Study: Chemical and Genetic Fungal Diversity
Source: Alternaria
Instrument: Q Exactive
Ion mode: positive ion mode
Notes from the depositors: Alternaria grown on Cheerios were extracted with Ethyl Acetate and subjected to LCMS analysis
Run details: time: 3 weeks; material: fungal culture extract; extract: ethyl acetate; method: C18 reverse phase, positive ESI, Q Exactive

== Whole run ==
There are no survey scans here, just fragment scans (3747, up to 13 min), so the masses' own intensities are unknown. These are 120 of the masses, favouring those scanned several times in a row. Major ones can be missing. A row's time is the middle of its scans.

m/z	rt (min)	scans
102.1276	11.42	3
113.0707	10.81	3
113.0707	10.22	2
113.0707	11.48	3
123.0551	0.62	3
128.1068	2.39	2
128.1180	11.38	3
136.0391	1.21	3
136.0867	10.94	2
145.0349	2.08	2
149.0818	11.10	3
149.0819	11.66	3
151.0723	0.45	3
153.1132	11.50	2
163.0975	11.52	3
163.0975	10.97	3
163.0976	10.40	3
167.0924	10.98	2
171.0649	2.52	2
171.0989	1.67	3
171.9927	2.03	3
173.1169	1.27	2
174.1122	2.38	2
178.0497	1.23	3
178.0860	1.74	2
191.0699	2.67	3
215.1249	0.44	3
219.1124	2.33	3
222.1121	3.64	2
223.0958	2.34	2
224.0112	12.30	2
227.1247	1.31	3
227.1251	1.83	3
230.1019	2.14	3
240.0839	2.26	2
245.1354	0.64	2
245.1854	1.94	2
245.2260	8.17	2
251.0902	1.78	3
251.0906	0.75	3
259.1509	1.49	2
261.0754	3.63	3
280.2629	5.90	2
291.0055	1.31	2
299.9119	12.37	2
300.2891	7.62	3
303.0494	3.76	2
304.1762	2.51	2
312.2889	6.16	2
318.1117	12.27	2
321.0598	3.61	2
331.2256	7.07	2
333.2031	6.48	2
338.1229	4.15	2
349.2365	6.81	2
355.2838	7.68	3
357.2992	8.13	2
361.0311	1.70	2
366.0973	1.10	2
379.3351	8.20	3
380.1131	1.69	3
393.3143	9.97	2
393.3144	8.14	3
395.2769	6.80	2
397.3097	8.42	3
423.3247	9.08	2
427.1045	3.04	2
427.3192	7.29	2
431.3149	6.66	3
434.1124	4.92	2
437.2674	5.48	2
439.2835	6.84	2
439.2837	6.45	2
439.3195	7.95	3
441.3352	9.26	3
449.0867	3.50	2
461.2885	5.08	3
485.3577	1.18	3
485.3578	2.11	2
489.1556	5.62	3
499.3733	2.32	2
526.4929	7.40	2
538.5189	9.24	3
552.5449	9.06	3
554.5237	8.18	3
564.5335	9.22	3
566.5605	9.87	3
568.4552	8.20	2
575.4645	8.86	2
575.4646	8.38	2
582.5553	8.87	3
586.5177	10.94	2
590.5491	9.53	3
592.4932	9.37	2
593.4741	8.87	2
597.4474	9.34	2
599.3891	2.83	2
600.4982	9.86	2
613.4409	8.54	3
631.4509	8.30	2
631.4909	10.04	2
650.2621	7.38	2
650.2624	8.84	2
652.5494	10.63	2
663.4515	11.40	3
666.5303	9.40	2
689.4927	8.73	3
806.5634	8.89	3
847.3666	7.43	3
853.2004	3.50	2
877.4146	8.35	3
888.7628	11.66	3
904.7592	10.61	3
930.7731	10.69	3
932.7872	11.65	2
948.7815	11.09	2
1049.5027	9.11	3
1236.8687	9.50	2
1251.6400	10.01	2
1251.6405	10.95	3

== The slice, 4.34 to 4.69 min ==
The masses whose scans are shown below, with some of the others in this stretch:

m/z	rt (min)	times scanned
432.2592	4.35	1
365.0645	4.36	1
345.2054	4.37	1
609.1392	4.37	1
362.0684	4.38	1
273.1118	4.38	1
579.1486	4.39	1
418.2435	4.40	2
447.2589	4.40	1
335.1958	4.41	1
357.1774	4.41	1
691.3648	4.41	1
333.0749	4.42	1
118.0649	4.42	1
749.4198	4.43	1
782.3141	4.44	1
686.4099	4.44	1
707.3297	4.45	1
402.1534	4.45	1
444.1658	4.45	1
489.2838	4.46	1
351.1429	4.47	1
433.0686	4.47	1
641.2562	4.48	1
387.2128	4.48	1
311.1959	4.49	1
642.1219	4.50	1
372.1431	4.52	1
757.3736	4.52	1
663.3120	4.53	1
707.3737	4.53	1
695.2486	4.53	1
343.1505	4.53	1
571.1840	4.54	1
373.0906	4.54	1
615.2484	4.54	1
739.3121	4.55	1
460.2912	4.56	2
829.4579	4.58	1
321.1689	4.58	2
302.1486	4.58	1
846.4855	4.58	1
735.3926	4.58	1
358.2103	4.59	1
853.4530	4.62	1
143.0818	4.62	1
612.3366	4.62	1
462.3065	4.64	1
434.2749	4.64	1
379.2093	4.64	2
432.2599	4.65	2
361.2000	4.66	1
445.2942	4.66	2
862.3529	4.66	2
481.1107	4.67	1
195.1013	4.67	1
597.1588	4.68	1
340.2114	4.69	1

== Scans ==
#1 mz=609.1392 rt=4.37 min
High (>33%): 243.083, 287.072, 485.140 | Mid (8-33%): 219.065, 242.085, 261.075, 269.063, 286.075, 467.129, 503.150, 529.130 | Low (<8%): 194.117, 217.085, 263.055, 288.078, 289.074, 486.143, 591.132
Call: Assigned ions: 485.140 C23H26NaO10+, 243.083 C9H16NaO6+. Ion formula probably C25H30NaO16+. (p = 0.63)

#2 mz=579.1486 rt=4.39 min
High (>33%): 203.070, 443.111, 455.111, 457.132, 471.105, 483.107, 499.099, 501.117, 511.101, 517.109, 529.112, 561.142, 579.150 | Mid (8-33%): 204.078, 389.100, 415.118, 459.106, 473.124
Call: Fragment formulas: 501.117 C28H21O9+, 471.105 C27H19O8+. C30H27O12+; most likely C30H26O12 as [M+H]+. No structure assigned. (p = 0.84).
Chance of each structure for C30H26O12 [M+H]+:
  COC(=O)c1c(O)cc(OC)cc1-c1c(C)cc(O)c(O)c1-c1c(O)c(O)cc(C)c1-c1cc(O)cc(O)c1C(=O)O (in silico) (7%)
  COc1cc(O)c(C(=O)O)c(-c2c(C)cc(O)c(O)c2-c2c(O)c(O)cc(C)c2-c2cc(OC)cc(O)c2C(=O)O)c1 (7%)
  COC1=CC(=O)c2c(O)c(OC)c3c4c2C12OOC41C(=C(OC)C(=O)c4c(O)cc(OC)c2c41)CC(C)(O)C3C(C)=O (4%)
  other (82%)

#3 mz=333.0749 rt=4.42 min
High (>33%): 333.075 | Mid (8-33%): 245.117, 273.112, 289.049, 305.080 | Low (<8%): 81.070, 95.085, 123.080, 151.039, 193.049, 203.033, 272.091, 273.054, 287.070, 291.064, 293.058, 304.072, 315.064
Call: Assigned product ions: 315.064 C20H11O4+, 305.080 C19H13O4+, 203.033 C11H7O4+. Ion formula C20H13O5+; adduct and structure open.

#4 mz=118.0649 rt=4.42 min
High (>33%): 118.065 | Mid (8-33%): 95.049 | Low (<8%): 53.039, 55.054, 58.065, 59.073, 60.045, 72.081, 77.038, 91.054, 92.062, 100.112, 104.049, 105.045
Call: Fragment formulas: 104.049 C7H6N+, 91.054 C7H7+, 77.038 C6H5+, 53.039 C4H5+. Ion formula C8H8N+; adduct and structure open.

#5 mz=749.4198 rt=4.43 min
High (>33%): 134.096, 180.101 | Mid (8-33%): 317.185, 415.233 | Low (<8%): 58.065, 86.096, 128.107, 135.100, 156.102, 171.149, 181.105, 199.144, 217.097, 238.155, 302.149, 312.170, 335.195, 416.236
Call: Fragments with one fitting formula: 134.096 C9H12N+, 128.107 C7H14NO+, 58.065 C3H8N+.

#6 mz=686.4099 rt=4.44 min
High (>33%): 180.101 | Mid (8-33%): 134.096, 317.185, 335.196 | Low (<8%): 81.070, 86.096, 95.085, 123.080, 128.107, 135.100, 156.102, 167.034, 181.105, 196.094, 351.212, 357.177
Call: C36H56N5O8+; most likely C18H26N2O4 as [2M+NH4]+. No structure assigned. (p = 0.90) Class: Carboxylic acids and derivatives. This ion alone may not settle the call.

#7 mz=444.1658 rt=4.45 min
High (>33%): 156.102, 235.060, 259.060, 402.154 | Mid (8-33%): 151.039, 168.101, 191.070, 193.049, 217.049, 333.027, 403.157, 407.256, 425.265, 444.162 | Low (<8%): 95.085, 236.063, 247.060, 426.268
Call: Fragment formulas: 402.154 C21H24NO7+, 235.060 C12H11O5+. C23H26NO8+; most likely C23H25NO8 as [M+H]+. No structure assigned. (p = 0.85)

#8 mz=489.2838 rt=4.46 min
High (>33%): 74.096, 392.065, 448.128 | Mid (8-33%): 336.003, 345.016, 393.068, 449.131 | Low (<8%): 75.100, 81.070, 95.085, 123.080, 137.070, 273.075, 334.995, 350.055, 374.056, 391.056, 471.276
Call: Ion formula probably C28H41O7+. A better scan would help confirm this. Much of the strong signal is not assigned to this ion.

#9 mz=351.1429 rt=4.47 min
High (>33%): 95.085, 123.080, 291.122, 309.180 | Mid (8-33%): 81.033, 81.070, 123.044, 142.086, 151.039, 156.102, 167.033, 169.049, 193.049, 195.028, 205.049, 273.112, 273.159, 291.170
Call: Assigned product ions: 291.122 C16H19O5+, 167.033 C8H7O4+, 123.080 C8H11O+, 95.085 C7H11+. C18H23O7+; most likely C18H22O7 as [M+H]+. No structure assigned. (p = 0.96).
Chance of each structure for C18H22O7 [M+H]+:
  Alterchromanone A, CC(=O)OC(C)CCCC1CC(=O)c2c(CC(=O)O)cc(O)cc2O1 (10%)
  CC(=O)OC1CCCC(C)OC(=O)Cc2cc(O)cc(O)c2C(=O)C1 (in silico) (8%)
  other (82%)

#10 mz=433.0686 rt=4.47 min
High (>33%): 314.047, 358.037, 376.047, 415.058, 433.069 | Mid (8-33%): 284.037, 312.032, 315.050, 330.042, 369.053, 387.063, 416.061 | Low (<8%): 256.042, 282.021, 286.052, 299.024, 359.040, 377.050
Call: Reads as iron adduct ion (FeC18H21N2O7+). (p = 0.57)

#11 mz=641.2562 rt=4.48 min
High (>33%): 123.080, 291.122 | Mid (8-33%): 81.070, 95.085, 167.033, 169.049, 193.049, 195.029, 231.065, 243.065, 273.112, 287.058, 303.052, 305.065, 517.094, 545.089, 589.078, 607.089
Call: Fragments with one fitting formula: 169.049 C8H9O4+, 123.080 C8H11O+, 95.085 C7H11+, 81.070 C6H9+.

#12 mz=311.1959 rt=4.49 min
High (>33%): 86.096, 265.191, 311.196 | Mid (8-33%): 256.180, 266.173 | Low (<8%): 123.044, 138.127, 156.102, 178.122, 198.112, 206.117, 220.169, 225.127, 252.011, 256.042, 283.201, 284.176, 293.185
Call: Fragment formulas: 265.191 C15H25N2O2+, 86.096 C5H12N+. C16H27N2O4+; most likely C16H26N2O4 as [M+H]+. No structure assigned. (p = 0.80)

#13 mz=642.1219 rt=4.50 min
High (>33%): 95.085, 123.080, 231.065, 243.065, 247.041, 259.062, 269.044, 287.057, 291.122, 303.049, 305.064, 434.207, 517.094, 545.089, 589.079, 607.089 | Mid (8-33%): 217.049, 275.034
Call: Fragments with one fitting formula: 123.080 C8H11O+, 95.085 C7H11+.

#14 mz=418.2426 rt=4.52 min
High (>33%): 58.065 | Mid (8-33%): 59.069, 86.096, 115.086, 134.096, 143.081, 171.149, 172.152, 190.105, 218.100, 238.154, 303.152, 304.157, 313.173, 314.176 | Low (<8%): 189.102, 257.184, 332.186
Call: Fragments with one fitting formula: 171.149 C9H19N2O+, 143.081 C6H11N2O2+, 134.096 C9H12N+, 115.086 C5H11N2O+, 58.065 C3H8N+.

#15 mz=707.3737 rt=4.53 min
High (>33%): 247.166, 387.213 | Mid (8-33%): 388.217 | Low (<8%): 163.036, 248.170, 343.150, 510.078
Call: Candidate ion formulas, none certain: C39H56NaO10+ 0.14.

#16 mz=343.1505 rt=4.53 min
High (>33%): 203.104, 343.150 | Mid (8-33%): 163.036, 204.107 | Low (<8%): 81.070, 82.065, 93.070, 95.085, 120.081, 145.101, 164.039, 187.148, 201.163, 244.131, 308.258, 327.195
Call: Assigned ions: 203.104 C11H16NaO2+, 163.036 C7H8NaO3+. C18H24NaO5+; most likely C18H24O5 as [M+Na]+. No structure assigned. (p = 0.80)

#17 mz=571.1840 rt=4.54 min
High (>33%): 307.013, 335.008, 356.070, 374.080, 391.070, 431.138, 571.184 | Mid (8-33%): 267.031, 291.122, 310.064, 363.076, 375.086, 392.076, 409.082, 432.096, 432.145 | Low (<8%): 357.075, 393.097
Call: Candidate ion formulas, none certain: C27H31N4O8S+ 0.18.

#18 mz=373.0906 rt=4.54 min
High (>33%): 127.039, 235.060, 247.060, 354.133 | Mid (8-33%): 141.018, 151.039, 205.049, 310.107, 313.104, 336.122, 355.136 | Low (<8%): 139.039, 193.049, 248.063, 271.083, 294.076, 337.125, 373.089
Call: Fragments: 247.060 C13H11O5+, 235.060 C12H11O5+, 151.039 C8H7O3+, 127.039 C6H7O3+. C19H17O8+; most likely C19H16O8 as [M+H]+. No structure assigned. (p = 0.97)

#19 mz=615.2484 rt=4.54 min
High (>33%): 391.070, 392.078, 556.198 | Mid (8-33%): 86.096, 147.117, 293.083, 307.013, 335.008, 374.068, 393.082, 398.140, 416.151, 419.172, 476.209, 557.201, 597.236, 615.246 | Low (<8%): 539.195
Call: Candidate ion formulas, none certain: C33H38F3N2O4S+ 0.79; C38H35N2O6+ 0.20. Top candidate: [M+H]+ of C33H37F3N2O4S. If C33H38F3N2O4S+: assigned product ions: 597.236 C33H36F3N2O3S+, 419.172 C26H22F3N2+, 416.151 C20H25F3NO3S+, 391.070 C19H14F3N2O2S+, 147.117 C11H15+, 86.096 C5H12N+.

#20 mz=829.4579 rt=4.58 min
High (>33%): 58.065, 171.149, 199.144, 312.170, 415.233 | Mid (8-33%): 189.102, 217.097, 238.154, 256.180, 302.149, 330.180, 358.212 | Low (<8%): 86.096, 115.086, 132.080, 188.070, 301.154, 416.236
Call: Fragment formulas: 312.170 C18H22N3O2+, 58.065 C3H8N+. Ion formula probably C44H61N8O8+. (p = 0.81)

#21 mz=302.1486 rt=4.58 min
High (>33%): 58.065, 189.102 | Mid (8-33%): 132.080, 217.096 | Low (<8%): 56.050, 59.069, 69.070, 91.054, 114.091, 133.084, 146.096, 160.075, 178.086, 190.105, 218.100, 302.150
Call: Fragments: 189.102 C11H13N2O+, 58.065 C3H8N+. C16H20N3O3+; most likely C16H19N3O3 as [M+H]+. No structure assigned. (p = 0.74).
Chance of each structure for C16H19N3O3 [M+H]+:
  CC1C(=O)N(C)C(=Cc2ccccc2)C(=O)NCC(=O)N1C (in silico) (15%)
  other (85%)

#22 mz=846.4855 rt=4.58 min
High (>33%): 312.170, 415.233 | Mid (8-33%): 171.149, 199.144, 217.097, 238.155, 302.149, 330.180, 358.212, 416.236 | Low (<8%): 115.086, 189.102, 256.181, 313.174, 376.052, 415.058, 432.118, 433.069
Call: Likely Tentoxin, CC(C)CC1NC(=O)C(C)N(C)C(=O)CNC(=O)C(=Cc2ccccc2)N(C)C1=O or a close isomer (C22H30N4O4, [2M+NH4]+). This ion alone may not settle the call. (p = 0.83)

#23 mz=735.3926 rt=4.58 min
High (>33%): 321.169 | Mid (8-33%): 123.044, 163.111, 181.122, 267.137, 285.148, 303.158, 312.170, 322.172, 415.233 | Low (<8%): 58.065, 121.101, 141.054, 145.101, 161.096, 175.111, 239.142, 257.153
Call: Fragments with one fitting formula: 163.111 C11H15O+, 123.044 C7H7O2+, 58.065 C3H8N+.

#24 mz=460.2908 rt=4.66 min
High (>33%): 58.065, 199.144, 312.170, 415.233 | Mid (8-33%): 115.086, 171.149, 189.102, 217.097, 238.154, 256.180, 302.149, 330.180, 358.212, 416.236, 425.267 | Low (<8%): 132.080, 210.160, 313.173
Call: Candidate ion formulas, none certain: C24H38N5O4+ 0.25. Losses from the precursor: C2H7N to 415.233. Fragments with one fitting formula: 171.149 C9H19N2O+, 132.080 C9H10N+, 115.086 C5H11N2O+, 58.065 C3H8N+.

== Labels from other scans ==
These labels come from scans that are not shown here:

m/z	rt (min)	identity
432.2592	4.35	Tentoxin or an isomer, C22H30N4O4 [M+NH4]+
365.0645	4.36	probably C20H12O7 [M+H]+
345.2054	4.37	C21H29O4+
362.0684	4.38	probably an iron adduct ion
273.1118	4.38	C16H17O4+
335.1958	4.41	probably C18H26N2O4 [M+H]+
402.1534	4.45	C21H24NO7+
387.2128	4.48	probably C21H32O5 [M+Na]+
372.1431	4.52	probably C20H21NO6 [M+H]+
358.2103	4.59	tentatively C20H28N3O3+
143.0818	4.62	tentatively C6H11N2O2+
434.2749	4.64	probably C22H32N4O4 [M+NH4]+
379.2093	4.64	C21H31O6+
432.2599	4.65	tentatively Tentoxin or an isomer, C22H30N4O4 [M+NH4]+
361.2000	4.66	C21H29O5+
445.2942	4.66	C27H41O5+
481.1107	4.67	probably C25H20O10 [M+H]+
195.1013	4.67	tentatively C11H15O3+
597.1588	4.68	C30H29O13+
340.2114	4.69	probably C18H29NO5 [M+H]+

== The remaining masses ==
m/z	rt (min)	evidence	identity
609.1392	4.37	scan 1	tentatively C25H30NaO16+
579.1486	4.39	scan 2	probably C30H26O12 [M+H]+
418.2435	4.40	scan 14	no label
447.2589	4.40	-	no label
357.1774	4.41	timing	probably [M+Na]+ of the molecule that gives 335.1958 (C18H26N2O4)
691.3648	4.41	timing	probably [2M+Na]+ of the molecule that gives 335.1958 (C18H26N2O4)
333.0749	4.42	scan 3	probably C20H13O5+
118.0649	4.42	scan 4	probably C8H8N+
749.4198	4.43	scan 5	no label
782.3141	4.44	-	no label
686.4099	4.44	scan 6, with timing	probably [2M+NH4]+ of the molecule that gives 335.1958 (C18H26N2O4)
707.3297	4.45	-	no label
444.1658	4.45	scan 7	probably C23H25NO8 [M+H]+
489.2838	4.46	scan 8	tentatively C28H41O7+ (the spectrum may be mixed)
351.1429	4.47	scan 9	probably C18H22O7 [M+H]+
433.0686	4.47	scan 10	probably an iron adduct ion
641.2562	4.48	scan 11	no label
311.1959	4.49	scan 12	probably C16H26N2O4 [M+H]+
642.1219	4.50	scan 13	no label
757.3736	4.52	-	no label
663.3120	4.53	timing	probably [2M+Na]+ of the molecule that gives 343.1505 (C18H24O5)
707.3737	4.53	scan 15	no label
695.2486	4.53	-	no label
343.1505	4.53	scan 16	probably C18H24O5 [M+Na]+
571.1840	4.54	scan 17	no label
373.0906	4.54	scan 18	probably C19H16O8 [M+H]+
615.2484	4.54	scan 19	no label
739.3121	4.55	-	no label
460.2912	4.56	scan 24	no label
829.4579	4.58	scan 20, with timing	probably [2M+H]+ of the molecule that gives 846.4855 (likely Tentoxin or an isomer)
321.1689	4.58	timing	probably [M+H]+ of the molecule that gives 343.1505 (C18H24O5)
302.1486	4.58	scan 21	probably C16H19N3O3 [M+H]+
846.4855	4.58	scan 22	likely Tentoxin or an isomer, C22H30N4O4 [2M+NH4]+
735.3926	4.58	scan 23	no label
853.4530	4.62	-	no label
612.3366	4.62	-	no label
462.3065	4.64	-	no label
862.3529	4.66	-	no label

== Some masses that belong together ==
- At 4.41 min, 4 masses probably come from one molecule, C18H26N2O4: 335.1958 [M+H]+, 357.1774 [M+Na]+, 691.3648 [2M+Na]+ and 686.4099 [2M+NH4]+.
- At 4.53 min, 3 masses probably come from one molecule, C18H24O5: 343.1505 [M+Na]+, 321.1689 [M+H]+ and 663.3120 [2M+Na]+.
- At 4.58 min, 2 masses probably come from one molecule, likely Tentoxin or an isomer (C22H30N4O4): 846.4855 [2M+NH4]+ and 829.4579 [2M+H]+.